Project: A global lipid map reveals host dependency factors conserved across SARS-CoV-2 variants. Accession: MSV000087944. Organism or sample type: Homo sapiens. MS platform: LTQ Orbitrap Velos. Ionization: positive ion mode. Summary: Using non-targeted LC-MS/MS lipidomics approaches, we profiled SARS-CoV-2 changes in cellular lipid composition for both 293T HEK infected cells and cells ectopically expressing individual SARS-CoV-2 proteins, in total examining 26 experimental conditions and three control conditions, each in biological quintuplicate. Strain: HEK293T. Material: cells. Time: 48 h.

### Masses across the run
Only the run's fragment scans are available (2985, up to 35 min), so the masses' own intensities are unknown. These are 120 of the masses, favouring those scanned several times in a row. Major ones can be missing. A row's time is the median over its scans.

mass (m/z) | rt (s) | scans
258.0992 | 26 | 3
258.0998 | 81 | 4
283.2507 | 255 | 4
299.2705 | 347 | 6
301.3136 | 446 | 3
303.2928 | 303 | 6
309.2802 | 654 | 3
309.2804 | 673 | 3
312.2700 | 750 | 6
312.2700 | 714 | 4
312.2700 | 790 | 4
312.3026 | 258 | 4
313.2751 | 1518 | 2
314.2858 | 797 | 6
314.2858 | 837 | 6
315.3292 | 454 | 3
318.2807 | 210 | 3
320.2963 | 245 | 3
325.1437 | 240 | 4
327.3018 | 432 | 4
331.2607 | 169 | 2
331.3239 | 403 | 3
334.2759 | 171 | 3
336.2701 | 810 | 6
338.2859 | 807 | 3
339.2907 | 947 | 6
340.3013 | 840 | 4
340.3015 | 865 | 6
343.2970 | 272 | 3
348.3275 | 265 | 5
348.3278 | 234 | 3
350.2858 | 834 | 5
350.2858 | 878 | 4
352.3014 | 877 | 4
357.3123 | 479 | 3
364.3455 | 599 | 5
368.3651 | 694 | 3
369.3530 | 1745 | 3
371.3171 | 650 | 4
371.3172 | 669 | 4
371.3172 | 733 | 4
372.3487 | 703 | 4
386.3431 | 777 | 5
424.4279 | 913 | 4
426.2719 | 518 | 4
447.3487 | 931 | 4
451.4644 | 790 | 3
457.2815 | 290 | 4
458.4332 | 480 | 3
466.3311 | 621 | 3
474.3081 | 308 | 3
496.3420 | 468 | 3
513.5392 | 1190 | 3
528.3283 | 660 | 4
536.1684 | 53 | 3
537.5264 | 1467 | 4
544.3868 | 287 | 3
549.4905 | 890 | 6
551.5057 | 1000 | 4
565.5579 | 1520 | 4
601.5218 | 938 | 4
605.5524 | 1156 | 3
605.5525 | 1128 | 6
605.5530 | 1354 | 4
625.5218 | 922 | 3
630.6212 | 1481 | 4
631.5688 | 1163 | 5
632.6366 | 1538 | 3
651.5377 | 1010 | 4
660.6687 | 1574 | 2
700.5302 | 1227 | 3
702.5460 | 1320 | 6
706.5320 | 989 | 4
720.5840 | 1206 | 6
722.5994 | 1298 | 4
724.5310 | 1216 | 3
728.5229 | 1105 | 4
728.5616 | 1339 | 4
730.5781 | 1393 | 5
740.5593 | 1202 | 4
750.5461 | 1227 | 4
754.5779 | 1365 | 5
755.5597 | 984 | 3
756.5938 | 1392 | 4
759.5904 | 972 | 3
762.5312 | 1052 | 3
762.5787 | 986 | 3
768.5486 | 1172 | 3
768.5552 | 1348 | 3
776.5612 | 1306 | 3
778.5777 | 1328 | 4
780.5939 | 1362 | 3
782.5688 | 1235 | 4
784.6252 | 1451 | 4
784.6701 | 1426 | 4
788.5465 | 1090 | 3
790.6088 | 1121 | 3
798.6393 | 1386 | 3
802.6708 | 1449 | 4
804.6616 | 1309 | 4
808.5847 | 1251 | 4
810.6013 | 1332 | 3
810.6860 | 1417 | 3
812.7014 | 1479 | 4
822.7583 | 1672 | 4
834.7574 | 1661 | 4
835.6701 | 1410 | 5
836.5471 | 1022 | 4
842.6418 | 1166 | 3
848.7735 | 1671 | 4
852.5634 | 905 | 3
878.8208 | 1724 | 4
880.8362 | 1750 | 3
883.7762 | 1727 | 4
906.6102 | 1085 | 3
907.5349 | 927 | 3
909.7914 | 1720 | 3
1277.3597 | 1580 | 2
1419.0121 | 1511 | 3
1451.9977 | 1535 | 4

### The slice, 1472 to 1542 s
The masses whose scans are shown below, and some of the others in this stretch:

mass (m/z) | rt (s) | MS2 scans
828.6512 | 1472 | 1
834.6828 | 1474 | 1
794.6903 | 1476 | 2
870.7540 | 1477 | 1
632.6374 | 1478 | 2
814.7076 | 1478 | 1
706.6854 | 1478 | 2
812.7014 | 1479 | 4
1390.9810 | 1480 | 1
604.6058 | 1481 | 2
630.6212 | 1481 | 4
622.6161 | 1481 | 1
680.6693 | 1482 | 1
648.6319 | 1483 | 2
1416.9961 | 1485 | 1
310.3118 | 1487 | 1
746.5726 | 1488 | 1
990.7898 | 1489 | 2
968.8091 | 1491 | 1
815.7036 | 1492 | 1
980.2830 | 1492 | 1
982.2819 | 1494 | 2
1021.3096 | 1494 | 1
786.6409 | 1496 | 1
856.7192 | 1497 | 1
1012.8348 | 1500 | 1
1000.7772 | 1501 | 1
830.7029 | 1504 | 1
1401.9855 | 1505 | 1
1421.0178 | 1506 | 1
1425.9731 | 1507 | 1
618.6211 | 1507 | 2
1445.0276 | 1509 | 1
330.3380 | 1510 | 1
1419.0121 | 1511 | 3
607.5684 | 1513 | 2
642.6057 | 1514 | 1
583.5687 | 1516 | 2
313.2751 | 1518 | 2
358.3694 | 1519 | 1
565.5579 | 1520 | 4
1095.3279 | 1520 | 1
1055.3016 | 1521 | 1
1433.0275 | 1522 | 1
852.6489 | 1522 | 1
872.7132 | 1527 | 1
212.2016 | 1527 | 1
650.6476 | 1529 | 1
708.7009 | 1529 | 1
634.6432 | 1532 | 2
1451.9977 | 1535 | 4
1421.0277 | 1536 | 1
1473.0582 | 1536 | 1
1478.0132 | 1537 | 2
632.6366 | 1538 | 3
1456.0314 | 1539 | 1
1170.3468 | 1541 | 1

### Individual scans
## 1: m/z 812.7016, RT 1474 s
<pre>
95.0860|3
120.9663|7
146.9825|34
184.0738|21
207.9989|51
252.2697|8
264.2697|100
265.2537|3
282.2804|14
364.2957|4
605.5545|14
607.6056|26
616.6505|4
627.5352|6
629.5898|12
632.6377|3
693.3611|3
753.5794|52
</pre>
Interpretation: The fragments point to hexosylceramide: HexCer 18:1;O2/24:0, C48H93NO8, [M+H]+. Double-bond positions are not determined.
Peaks: 607.6056 C40H79O3+ | 605.5545 C39H73O4+ | 282.2804 C18H36NO+ | 264.2697 C18H34N+ | 252.2697 C17H34N+

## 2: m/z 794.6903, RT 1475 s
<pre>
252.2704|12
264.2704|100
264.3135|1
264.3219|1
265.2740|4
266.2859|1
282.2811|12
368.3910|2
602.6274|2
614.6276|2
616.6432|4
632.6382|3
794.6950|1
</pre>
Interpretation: Ion C48H92NO7+, likely [M+H-H2O]+ of C48H93NO8; structure open. Class: Sphingolipids.
Peaks: 794.6950 C48H92NO7+ precursor | 616.6432 C42H82NO+ loss of C6H10O6 | 282.2811 C18H36NO+ | 264.2704 C18H34N+ | 252.2704 C17H34N+

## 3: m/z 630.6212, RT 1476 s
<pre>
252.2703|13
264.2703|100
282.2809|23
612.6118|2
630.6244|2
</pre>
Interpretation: Ion C42H80NO2+, likely [M+H-H2O]+ of C42H81NO3; structure open. Class: Sphingolipids.
Peaks: 630.6244 C42H80NO2+ precursor | 282.2809 C18H36NO+ | 264.2703 C18H34N+ | 252.2703 C17H34N+

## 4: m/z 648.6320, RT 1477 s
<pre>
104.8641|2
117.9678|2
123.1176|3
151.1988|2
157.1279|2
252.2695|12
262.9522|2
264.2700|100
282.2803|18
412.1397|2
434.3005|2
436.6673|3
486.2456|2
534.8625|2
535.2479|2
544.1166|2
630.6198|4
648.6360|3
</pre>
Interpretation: The fragments point to ceramide: Cer 18:1;O2/24:1, C42H81NO3, [M+H]+. Double-bond positions are not determined.
Peaks: 648.6360 C42H82NO3+ precursor | 630.6198 C42H80NO2+ loss of H2O | 282.2803 C18H36NO+ | 264.2700 C18H34N+ | 252.2695 C17H34N+

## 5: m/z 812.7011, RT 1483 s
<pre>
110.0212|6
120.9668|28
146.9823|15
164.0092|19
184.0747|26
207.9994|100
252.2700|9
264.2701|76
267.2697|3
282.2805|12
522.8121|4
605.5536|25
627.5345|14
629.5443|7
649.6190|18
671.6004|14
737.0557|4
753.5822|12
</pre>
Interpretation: Fragments are those of a hexosylceramide. Mass fits HexCer 18:1;O2/24:0, C48H93NO8, as [M+H]+. Double-bond positions are not determined.
Peaks: 649.6190 C45H79NO+• | 605.5536 C39H73O4+ | 282.2805 C18H36NO+ | 264.2701 C18H34N+ | 252.2700 C17H34N+

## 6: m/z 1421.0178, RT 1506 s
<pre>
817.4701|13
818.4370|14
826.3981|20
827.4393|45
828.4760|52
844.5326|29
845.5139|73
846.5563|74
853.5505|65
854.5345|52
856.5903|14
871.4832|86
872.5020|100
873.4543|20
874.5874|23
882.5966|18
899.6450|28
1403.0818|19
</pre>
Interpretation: Tentative composition C77H146NO17P2+. The selected precursor is its M+2 isotope peak.

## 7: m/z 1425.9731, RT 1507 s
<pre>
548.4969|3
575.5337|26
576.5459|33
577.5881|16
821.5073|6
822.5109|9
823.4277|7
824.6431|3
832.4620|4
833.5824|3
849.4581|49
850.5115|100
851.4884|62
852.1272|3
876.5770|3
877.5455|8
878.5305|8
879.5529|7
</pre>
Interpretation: Tentative composition C77H142NaO17P2+. The selected precursor is its M+2 isotope peak.

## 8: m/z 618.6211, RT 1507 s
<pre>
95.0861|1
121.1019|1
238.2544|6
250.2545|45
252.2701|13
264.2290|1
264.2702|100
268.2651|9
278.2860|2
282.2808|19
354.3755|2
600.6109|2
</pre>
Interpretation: Cer 41:1;O2, C41H81NO3, [M+H-H2O]+; ceramide by its class-specific fragments.
Peaks: 282.2808 C18H36NO+ | 268.2651 C17H34NO+ | 264.2702 C18H34N+ | 252.2701 C17H34N+ | 250.2545 C17H32N+ | 238.2544 C16H32N+

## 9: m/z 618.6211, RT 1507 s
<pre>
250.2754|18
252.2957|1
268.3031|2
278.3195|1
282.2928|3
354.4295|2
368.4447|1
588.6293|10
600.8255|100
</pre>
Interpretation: Ion formula C41H80NO2+; adduct and structure open. This scan alone may not settle the call. Much of the strong signal is not assigned to this ion.

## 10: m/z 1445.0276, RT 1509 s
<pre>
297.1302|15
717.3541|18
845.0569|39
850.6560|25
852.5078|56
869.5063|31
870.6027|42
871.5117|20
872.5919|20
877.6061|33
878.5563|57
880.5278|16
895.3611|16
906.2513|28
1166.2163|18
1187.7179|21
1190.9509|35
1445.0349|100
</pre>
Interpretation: Tentative composition C79H148NO17P2+. Much of the strong signal is not assigned to this ion.

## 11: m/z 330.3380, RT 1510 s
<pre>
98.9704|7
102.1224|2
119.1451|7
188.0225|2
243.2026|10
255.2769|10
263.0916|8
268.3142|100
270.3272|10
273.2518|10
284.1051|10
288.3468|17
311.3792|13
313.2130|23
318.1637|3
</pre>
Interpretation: Ion formula C20H44NO2+; adduct and structure open.

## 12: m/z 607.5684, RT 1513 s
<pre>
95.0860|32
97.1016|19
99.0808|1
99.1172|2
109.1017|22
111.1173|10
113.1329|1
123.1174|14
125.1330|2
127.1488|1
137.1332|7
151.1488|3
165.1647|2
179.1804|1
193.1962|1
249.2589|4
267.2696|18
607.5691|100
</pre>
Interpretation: Ion formula C39H75O4+; adduct and structure open. Class: Glycerolipids.
Peaks: 607.5691 C39H75O4+ precursor | 267.2696 C18H35O+ | 249.2589 C18H33+ | 165.1647 C12H21+ | 151.1488 C11H19+ | 137.1332 C10H17+ | 125.1330 C9H17+ | 123.1174 C9H15+ | 111.1173 C8H15+ | 109.1017 C8H13+ | 99.1172 C7H15+ | 97.1016 C7H13+ | 95.0860 C7H11+

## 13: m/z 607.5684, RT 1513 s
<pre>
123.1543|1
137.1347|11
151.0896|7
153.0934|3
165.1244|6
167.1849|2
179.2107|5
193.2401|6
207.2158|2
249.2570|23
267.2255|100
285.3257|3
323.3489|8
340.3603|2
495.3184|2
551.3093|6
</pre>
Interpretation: Ion formula C39H75O4+; adduct and structure open. This scan alone may not settle the call. Much of the strong signal is not assigned to this ion.

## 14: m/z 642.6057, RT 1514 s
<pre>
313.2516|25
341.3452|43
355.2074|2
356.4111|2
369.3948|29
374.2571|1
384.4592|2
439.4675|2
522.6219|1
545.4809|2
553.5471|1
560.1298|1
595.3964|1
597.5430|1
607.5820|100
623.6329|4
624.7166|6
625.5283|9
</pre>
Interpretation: Ion formula C39H80NO5+; adduct and structure open. This scan alone may not settle the call. Much of the strong signal is not assigned to this ion.

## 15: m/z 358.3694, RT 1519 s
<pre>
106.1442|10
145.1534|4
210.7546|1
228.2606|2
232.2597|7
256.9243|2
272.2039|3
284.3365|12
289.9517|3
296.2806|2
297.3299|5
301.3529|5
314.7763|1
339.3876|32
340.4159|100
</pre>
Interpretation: Tentative composition C22H48NO2+. Much of the strong signal is not assigned to this ion.

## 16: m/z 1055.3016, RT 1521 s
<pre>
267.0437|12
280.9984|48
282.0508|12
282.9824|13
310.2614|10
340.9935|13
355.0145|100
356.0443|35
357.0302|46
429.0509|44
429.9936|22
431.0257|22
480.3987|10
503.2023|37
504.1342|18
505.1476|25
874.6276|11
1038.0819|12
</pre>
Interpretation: Reads as siloxane background ion. This scan alone may not settle the call.

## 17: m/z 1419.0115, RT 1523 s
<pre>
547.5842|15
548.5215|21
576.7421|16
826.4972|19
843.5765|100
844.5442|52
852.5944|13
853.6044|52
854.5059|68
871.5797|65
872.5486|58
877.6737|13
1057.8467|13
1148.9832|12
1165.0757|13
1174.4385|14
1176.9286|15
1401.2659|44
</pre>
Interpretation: Tentative composition C77H146NO17P2+. Much of the strong signal is not assigned to this ion.

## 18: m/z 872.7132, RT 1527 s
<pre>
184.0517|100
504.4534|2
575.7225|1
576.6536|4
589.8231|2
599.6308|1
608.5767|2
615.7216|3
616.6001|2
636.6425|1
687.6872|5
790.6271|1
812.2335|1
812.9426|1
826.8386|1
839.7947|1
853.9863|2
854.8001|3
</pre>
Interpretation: Ion formula C50H99NO8P+; adduct and structure open. This scan alone may not settle the call.

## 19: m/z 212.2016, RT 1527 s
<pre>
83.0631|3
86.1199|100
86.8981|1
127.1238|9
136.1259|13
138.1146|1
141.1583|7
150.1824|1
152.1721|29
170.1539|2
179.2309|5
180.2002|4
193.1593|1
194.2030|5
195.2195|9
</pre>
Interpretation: Tentative composition C13H26NO+. Much of the strong signal is not assigned to this ion.

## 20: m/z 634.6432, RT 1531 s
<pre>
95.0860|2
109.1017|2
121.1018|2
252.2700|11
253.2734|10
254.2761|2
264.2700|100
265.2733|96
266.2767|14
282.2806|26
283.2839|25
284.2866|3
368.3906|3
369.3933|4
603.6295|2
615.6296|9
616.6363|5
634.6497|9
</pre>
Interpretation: Reads as inorganic or metal-containing ion. This scan alone may not settle the call.

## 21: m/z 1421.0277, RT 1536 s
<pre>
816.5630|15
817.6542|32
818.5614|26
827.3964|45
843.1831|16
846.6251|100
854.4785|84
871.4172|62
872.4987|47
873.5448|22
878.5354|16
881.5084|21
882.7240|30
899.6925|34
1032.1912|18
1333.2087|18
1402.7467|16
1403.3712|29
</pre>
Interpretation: Tentative composition C77H148NO17P2+. This scan alone may not settle the call. Much of the strong signal is not assigned to this ion.

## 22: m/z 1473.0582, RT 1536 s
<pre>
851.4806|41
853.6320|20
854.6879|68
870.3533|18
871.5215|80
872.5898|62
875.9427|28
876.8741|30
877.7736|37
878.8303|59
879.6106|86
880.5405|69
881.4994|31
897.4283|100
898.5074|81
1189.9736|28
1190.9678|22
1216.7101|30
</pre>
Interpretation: Tentative composition C81H152NO17P2+. Much of the strong signal is not assigned to this ion.

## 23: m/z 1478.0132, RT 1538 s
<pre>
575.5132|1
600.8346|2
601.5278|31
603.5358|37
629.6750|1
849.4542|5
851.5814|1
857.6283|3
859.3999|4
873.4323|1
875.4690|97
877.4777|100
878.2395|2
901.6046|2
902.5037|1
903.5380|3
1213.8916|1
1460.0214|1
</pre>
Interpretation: Tentative composition C81H148NaO17P2+. This scan alone may not settle the call. Much of the strong signal is not assigned to this ion.

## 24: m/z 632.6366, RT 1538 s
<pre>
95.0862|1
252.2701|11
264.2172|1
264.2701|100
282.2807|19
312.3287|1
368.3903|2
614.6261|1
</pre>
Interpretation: [M+H-H2O]+ of Cer 18:1;O2/24:0, C42H83NO3 (rule-based lipid annotation).
Peaks: 282.2807 C18H36NO+ | 264.2701 C18H34N+ | 252.2701 C17H34N+

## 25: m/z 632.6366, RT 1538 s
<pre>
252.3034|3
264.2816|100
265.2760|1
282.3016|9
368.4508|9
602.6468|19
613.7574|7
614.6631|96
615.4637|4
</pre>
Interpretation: Ion formula C42H82NO2+; adduct and structure open. This scan alone may not settle the call. Much of the strong signal is not assigned to this ion.

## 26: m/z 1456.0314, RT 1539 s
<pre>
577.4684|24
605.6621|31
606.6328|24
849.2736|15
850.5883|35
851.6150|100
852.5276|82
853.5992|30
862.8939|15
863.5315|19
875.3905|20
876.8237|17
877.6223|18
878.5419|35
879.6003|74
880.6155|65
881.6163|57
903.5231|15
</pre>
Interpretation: Tentative composition C81H149O17P2+. Another ion of the same compound would help confirm this. Much of the strong signal is not assigned to this ion.

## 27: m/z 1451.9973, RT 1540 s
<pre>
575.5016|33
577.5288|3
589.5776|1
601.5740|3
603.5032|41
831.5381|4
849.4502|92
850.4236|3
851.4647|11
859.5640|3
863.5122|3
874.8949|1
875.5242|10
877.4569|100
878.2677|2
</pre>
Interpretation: Tentative composition C79H146NaO17P2+. This scan alone may not settle the call. Much of the strong signal is not assigned to this ion.

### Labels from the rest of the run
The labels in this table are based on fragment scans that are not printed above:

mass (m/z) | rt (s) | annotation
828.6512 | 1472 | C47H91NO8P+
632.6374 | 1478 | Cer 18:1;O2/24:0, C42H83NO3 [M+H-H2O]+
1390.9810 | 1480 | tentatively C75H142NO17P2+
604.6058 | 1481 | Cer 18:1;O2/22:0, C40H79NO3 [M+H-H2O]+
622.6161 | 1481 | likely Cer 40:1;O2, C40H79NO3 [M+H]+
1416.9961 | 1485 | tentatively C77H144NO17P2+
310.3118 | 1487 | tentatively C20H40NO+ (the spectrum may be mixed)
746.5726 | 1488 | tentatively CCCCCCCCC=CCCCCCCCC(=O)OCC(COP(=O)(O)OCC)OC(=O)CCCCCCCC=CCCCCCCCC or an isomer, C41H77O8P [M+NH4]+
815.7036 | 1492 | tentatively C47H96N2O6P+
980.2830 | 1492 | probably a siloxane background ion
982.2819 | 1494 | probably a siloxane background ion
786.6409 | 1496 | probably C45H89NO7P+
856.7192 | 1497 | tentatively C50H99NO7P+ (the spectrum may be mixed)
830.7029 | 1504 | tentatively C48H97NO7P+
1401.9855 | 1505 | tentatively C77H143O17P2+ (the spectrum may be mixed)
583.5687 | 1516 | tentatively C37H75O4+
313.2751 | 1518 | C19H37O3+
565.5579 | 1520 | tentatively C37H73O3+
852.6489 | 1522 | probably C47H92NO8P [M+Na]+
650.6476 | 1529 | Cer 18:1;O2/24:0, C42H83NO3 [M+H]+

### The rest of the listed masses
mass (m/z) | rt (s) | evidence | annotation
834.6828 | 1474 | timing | probably [M+Na]+ of the molecule that gives 812.7014 (HexCer 18:1;O2/24:0)
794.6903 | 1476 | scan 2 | probably C48H93NO8 [M+H-H2O]+
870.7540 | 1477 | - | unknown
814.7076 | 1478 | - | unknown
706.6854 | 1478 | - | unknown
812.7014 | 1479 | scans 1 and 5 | HexCer 18:1;O2/24:0, C48H93NO8 [M+H]+
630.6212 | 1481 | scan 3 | probably C42H81NO3 [M+H-H2O]+
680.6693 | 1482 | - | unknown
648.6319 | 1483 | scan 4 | Cer 18:1;O2/24:1, C42H81NO3 [M+H]+
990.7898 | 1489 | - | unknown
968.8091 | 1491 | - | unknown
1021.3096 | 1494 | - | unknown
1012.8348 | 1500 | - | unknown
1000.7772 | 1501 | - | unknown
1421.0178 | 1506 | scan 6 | perhaps an isotope peak of C77H146NO17P2+
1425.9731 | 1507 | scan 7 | perhaps an isotope peak of C77H142NaO17P2+
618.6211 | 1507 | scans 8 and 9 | Cer 41:1;O2, C41H81NO3 [M+H-H2O]+
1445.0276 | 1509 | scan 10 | tentatively C79H148NO17P2+ (the spectrum may be mixed)
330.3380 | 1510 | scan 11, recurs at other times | C20H44NO2+ (perhaps background, or a peak's tail)
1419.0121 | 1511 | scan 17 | tentatively C77H146NO17P2+ (the spectrum may be mixed)
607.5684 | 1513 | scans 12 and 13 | C39H75O4+
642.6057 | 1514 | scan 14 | probably C39H80NO5+ (the spectrum may be mixed)
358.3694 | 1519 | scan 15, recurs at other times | tentatively C22H48NO2+ (the spectrum may be mixed) (perhaps background, or a peak's tail)
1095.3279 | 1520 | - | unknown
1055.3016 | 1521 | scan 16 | probably a siloxane background ion
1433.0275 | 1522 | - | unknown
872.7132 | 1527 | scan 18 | probably C50H99NO8P+
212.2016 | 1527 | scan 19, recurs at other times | tentatively C13H26NO+ (the spectrum may be mixed) (perhaps background, or a peak's tail)
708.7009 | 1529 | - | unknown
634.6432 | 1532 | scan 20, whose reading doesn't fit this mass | unknown
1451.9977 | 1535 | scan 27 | tentatively C79H146NaO17P2+ (the spectrum may be mixed)
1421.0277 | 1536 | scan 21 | tentatively C77H148NO17P2+ (the spectrum may be mixed)
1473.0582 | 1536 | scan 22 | tentatively C81H152NO17P2+ (the spectrum may be mixed)
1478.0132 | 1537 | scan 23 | tentatively C81H148NaO17P2+ (the spectrum may be mixed)
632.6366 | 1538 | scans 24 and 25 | Cer 18:1;O2/24:0, C42H83NO3 [M+H-H2O]+
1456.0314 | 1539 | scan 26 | tentatively C81H149O17P2+ (the spectrum may be mixed)
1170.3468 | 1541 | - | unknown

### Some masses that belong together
- At 1479 s, 2 masses probably come from one molecule, HexCer 18:1;O2/24:0 (C48H93NO8): 812.7014 [M+H]+ and 834.6828 [M+Na]+.